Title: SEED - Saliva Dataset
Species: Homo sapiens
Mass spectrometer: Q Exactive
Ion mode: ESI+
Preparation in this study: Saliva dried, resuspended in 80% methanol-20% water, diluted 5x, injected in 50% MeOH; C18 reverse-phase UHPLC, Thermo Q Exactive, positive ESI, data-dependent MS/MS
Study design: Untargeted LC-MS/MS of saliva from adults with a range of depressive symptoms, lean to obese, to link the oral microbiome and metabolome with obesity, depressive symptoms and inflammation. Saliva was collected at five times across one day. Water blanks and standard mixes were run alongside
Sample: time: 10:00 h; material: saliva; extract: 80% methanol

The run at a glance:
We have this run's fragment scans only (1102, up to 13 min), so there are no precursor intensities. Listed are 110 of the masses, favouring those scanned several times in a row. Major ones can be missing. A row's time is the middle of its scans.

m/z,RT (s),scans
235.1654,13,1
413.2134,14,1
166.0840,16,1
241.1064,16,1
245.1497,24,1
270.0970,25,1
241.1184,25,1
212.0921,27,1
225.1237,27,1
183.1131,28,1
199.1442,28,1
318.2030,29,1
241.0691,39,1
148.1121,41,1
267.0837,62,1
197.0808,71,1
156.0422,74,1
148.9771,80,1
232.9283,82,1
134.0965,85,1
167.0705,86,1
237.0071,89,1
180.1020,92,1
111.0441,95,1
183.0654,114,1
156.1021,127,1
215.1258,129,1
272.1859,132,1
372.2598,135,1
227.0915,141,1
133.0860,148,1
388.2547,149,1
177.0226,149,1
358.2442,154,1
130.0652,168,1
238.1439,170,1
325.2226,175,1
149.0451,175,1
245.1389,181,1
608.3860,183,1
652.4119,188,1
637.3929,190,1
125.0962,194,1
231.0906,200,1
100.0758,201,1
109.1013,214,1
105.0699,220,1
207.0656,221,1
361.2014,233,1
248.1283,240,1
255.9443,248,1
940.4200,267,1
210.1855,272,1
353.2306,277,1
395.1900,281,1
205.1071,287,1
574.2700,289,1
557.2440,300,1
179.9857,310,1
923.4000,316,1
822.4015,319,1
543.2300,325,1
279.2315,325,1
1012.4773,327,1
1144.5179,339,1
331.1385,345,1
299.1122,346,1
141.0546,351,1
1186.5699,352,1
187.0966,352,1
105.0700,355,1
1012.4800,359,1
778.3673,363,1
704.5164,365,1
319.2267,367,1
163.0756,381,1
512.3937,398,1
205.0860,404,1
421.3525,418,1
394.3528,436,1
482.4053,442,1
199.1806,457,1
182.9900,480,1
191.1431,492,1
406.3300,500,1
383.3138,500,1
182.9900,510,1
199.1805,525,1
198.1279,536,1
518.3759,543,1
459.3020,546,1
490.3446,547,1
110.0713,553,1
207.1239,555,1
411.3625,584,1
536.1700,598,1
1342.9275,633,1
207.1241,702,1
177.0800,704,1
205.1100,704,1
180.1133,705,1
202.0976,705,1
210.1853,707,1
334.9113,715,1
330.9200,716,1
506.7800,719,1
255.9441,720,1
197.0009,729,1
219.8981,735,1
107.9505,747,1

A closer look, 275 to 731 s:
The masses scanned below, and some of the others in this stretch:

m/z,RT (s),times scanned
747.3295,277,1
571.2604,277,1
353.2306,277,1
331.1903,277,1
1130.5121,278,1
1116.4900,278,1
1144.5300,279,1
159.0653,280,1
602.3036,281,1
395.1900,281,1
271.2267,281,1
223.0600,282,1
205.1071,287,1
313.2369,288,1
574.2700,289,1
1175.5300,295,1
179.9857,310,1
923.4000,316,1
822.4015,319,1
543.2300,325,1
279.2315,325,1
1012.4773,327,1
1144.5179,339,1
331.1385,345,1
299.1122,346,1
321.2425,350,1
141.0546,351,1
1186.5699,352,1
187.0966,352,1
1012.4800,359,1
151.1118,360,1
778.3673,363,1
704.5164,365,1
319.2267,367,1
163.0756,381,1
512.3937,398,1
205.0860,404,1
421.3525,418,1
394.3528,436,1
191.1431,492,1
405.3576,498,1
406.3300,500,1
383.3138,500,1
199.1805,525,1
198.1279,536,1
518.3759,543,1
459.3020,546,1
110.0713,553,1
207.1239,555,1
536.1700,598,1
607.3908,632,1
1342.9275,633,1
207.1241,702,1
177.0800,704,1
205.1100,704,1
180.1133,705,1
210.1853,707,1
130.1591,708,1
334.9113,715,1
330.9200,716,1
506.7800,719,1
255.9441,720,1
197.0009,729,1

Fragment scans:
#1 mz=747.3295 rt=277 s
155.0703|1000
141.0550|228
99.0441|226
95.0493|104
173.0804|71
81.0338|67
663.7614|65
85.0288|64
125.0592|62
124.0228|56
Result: Tentative composition C31H55O20+. Another ion of the same compound would help confirm this.

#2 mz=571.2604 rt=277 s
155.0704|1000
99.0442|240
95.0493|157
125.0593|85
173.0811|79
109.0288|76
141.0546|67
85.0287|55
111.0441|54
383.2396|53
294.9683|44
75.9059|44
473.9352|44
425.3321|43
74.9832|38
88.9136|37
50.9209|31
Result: Fragment formulas: 173.0811 C8H13O4+, 155.0704 C8H11O3+, 125.0593 C7H9O2+, 109.0288 C6H5O2+, 99.0442 C5H7O2+, 95.0493 C6H7O+. C24H43O15+; most likely C24H42O15 as [M+H]+. No structure assigned.
Chance of each structure for C24H44O16 [M+H-H2O]+: 0.14 COCC1OC(OC2C(COC)OC(OC3C(COC)OC(O)C(OC)C3O)C(OC)C2O)C(OC)C(O)C1O; 0.06 COCC1OC(OC2C(COC)OC(OC3C(COC)OC(O)C(O)C3OC)C(O)C2OC)C(O)C(OC)C1O; 0.04 COC1C(O)OC(CO)C(OC2OC(CO)C(OC3OC(CO)C(O)C(OC)C3OC)C(OC)C2OC)C1OC; 0.76 other

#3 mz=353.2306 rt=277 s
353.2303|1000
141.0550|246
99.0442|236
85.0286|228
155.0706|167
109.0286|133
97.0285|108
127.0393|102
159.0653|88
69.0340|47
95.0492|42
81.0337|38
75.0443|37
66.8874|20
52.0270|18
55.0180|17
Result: By mass alone: 141.0550 C7H9O3+, 109.0286 C6H5O2+, 99.0442 C5H7O2+, 97.0285 C5H5O2+, 85.0286 C4H5O2+. Ranked ion formulas (unconfirmed): C18H34NaO5+, score 0.15. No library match.

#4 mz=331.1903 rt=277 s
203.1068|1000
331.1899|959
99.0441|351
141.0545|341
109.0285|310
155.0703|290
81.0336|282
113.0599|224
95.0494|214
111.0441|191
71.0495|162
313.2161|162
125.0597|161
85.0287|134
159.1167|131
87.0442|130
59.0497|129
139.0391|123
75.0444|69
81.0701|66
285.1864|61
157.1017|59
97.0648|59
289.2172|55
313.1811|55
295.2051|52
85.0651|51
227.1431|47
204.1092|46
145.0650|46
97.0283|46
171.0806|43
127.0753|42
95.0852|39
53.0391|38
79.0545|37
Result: Assigned product ions: 203.1068 C13H15O2+, 99.0441 C5H7O2+. Tentatively 15-Hydroxy-7-oxodehydroabietic acid, CC(C)(O)c1ccc2c(c1)C(=O)CC1C(C)(C(=O)O)CCCC21C (C20H26O4, [M+H]+).
Chance of each structure for C20H26O4 [M+H]+: 0.52 15-Hydroxy-7-oxodehydroabietic acid, CC(C)(O)c1ccc2c(c1)C(=O)CC1C(C)(C(=O)O)CCCC21C; 0.48 other

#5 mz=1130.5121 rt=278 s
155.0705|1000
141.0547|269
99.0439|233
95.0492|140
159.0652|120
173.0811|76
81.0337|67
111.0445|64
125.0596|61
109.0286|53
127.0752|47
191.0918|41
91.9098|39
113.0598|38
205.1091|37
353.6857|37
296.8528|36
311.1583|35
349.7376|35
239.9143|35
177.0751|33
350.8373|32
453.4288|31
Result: Tentative composition C46H84NO30+. Another ion of the same compound would help confirm this.

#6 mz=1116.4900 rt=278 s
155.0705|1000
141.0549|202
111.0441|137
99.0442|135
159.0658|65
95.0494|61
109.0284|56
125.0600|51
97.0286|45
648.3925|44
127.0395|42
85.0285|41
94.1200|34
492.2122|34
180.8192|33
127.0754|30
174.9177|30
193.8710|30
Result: By mass alone: 159.0658 C7H11O4+, 155.0705 C8H11O3+, 141.0549 C7H9O3+, 111.0441 C6H7O2+, 99.0442 C5H7O2+. Formula: undetermined. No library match.

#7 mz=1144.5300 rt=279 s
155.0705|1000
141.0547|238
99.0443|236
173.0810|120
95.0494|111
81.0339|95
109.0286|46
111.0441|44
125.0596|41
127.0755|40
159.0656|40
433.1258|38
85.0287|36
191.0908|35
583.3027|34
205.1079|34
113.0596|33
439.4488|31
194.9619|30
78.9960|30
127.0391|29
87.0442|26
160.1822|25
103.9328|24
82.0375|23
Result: By mass alone: 173.0810 C8H13O4+, 155.0705 C8H11O3+, 141.0547 C7H9O3+, 99.0443 C5H7O2+, 95.0494 C6H7O+. Formula: undetermined. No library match.

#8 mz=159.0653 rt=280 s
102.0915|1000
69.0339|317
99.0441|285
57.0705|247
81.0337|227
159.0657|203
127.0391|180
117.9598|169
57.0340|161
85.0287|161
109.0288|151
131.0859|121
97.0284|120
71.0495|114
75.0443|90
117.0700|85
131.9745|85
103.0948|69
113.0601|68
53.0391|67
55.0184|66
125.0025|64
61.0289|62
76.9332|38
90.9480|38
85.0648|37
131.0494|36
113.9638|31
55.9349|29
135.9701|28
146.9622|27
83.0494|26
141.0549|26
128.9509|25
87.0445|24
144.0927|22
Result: Neutral losses: CH4O to 127.0391, C2H4O2 to 99.0441. Assigned product ions: 99.0441 C5H7O2+, 69.0339 C4H5O+, 57.0705 C4H9+. C7H11O4+; most likely C7H10O4 as [M+H]+. No structure assigned.

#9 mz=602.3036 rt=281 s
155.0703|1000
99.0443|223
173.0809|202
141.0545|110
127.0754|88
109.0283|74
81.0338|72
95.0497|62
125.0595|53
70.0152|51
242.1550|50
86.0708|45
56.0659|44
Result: Assigned product ions: 173.0809 C8H13O4+, 155.0703 C8H11O3+, 141.0545 C7H9O3+, 99.0443 C5H7O2+. C25H48NO15+; most likely C25H44O15 as [M+NH4]+. No structure assigned.

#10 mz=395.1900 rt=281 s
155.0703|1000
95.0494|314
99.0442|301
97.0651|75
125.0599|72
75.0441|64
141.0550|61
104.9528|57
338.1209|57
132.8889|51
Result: Tentative composition C17H31O10+. This scan alone may not settle the call.

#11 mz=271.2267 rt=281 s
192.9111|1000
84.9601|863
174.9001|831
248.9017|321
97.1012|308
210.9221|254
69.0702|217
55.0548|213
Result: Reads as inorganic or metal-containing ion.

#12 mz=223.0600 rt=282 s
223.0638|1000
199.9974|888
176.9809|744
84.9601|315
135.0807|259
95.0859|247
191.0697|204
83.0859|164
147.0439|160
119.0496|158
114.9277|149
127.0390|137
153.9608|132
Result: By mass alone: 135.0807 C9H11O+, 127.0390 C6H7O3+, 95.0859 C7H11+, 83.0859 C6H11+. Formula: undetermined. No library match.

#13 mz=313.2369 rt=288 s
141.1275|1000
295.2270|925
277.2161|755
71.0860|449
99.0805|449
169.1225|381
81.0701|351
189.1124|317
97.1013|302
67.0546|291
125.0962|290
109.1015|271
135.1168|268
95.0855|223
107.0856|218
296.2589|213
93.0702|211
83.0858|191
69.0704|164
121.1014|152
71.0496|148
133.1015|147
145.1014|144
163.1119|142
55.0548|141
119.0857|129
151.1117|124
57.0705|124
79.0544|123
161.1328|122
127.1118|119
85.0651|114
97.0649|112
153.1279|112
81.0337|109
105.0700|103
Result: The ion is C18H33O4+.
Chance of each structure for C18H32O4 [M+H]+: 0.08 CCCCCC(=O)CCCC(=O)CCCCCCCC(=O)O (in silico); 0.92 other

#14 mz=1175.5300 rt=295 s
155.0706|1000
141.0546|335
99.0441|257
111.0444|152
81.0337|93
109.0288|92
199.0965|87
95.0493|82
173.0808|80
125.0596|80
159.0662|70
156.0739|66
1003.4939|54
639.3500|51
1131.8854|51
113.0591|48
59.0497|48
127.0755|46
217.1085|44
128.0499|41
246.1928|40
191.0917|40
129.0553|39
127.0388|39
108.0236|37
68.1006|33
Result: By mass alone: 155.0706 C8H11O3+, 141.0546 C7H9O3+, 111.0444 C6H7O2+, 99.0441 C5H7O2+, 81.0337 C5H5O+. Formula: undetermined. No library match.

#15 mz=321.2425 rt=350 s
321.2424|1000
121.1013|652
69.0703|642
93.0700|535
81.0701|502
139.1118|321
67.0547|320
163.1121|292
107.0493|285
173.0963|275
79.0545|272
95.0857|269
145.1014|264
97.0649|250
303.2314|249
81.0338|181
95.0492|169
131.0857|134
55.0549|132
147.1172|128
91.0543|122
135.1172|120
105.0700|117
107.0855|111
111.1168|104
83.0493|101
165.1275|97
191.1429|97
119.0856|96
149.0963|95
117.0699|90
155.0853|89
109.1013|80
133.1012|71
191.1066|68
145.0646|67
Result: Fragments: 139.1118 C9H15O+, 121.1013 C9H13+, 93.0700 C7H9+, 81.0701 C6H9+, 69.0703 C5H9+, 67.0547 C5H7+. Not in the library, but it fragments like Dihydrotestosterone (CC12CCC3C(CCC4CC(=O)CCC43C)C1CCC2O) offset by +30.0106 = +CH2O. That gives C20H32O3 ([M+H]+). Treat the relationship as a lead only.

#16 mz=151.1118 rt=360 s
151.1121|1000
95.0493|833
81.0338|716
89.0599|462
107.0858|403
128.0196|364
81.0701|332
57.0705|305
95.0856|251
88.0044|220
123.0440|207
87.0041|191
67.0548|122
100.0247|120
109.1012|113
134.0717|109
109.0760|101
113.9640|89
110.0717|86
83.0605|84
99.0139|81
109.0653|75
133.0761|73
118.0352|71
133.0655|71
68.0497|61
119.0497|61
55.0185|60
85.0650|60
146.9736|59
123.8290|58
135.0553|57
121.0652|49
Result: Neutral losses: C2H2O to 109.1012, C4H8 to 95.0493. Tentative composition C10H15O+. May be an in-source fragment.

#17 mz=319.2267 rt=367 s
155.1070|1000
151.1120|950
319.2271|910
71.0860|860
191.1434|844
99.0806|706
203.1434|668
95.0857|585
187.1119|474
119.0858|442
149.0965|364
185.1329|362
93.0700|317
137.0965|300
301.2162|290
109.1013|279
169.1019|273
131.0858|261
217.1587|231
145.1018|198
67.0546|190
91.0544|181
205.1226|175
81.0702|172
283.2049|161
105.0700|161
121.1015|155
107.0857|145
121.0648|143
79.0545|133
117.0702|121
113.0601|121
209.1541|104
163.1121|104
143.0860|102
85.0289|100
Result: Peaks explained: 155.1070 C9H15O2+, 151.1120 C10H15O+. The ion is C20H31O3+.

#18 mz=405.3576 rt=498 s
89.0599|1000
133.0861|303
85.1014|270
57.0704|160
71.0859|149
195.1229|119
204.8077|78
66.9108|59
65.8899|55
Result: Assigned product ions: 195.1229 C8H19O5+, 85.1014 C6H13+, 71.0859 C5H11+, 57.0704 C4H9+. C23H49O5+; most likely C23H48O5 as [M+H]+. No structure assigned.

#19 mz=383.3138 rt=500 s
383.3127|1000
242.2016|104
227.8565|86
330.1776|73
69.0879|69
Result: The ion is C21H44NaO4+. Another ion of the same compound would help confirm this.

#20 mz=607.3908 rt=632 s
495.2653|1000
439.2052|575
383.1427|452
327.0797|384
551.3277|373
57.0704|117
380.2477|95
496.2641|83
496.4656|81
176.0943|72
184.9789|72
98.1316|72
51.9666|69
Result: Fragment formulas: 495.2653 C30H40O4P+, 439.2052 C26H32O4P+. C38H56O4P+; most likely C38H55O4P as [M+H]+. No structure assigned.
Chance of each structure for C38H55O4P [M+H]+: 0.15 CC(C)(C)c1ccc(OP(=O)(Oc2ccc(C(C)(C)C)cc2C(C)(C)C)Oc2ccc(C(C)(C)C)cc2C(C)(C)C)cc1 (in silico); 0.14 (2-tert-butylphenyl) bis(2,4-ditert-butylphenyl) phosphate, CC(C)(C)c1ccc(OP(=O)(Oc2ccccc2C(C)(C)C)Oc2ccc(C(C)(C)C)cc2C(C)(C)C)c(C(C)(C)C)c1; 0.71 other

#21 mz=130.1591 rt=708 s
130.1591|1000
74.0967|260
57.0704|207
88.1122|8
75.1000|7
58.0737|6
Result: Peaks explained: 74.0967 C4H12N+, 57.0704 C4H9+. The ion is C8H20N+.

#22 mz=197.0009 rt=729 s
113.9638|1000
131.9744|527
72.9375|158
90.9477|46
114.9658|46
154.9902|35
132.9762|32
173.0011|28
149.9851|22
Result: Reads as inorganic or metal-containing ion.

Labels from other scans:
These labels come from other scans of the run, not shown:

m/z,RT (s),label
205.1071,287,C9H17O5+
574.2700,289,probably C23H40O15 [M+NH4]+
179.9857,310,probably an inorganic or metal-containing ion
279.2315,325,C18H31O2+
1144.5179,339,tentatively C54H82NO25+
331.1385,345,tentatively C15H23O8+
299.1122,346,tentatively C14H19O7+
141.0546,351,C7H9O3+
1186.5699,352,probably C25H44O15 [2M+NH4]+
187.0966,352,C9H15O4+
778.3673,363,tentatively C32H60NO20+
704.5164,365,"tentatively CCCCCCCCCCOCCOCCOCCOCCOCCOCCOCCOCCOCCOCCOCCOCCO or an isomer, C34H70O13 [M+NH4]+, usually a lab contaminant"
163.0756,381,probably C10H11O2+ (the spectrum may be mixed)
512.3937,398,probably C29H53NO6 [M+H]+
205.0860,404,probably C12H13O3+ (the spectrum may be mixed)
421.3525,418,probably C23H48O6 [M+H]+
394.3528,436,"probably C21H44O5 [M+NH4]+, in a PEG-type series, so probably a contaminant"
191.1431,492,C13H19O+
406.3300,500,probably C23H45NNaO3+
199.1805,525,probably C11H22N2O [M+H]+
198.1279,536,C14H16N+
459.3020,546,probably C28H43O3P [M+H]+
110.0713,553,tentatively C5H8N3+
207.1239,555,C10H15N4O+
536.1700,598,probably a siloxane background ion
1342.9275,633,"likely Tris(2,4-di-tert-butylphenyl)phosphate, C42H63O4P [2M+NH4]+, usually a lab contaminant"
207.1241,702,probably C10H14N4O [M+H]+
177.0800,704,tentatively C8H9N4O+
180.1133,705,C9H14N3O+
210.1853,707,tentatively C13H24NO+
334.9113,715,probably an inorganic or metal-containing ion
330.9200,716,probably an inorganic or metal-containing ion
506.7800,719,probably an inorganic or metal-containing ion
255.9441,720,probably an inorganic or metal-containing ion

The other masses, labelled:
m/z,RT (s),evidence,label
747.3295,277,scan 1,tentatively C31H55O20+
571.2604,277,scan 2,probably C24H42O15 [M+H]+
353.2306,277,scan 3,no label
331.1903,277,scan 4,"tentatively 15-Hydroxy-7-oxodehydroabietic acid, C20H26O4 [M+H]+"
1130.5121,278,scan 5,tentatively C46H84NO30+
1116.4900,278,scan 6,no label
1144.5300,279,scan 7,no label
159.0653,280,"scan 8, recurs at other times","probably C7H10O4 [M+H]+ (perhaps background, or a peak's tail)"
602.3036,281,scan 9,probably C25H44O15 [M+NH4]+
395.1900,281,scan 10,tentatively C17H31O10+
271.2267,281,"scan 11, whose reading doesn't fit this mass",no label
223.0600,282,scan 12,no label
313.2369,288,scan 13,C18H33O4+
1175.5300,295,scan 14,no label
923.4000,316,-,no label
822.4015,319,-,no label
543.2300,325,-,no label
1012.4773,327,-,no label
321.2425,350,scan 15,probably C20H32O3 [M+H]+
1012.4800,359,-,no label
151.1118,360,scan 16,tentatively C10H15O+
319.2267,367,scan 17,C20H31O3+
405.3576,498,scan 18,probably C23H48O5 [M+H]+
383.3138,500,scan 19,probably C21H44NaO4+
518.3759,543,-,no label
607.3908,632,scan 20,probably C38H55O4P [M+H]+
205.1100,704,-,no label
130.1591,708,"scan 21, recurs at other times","C8H20N+ (perhaps background, or a peak's tail)"
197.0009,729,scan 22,probably an inorganic or metal-containing ion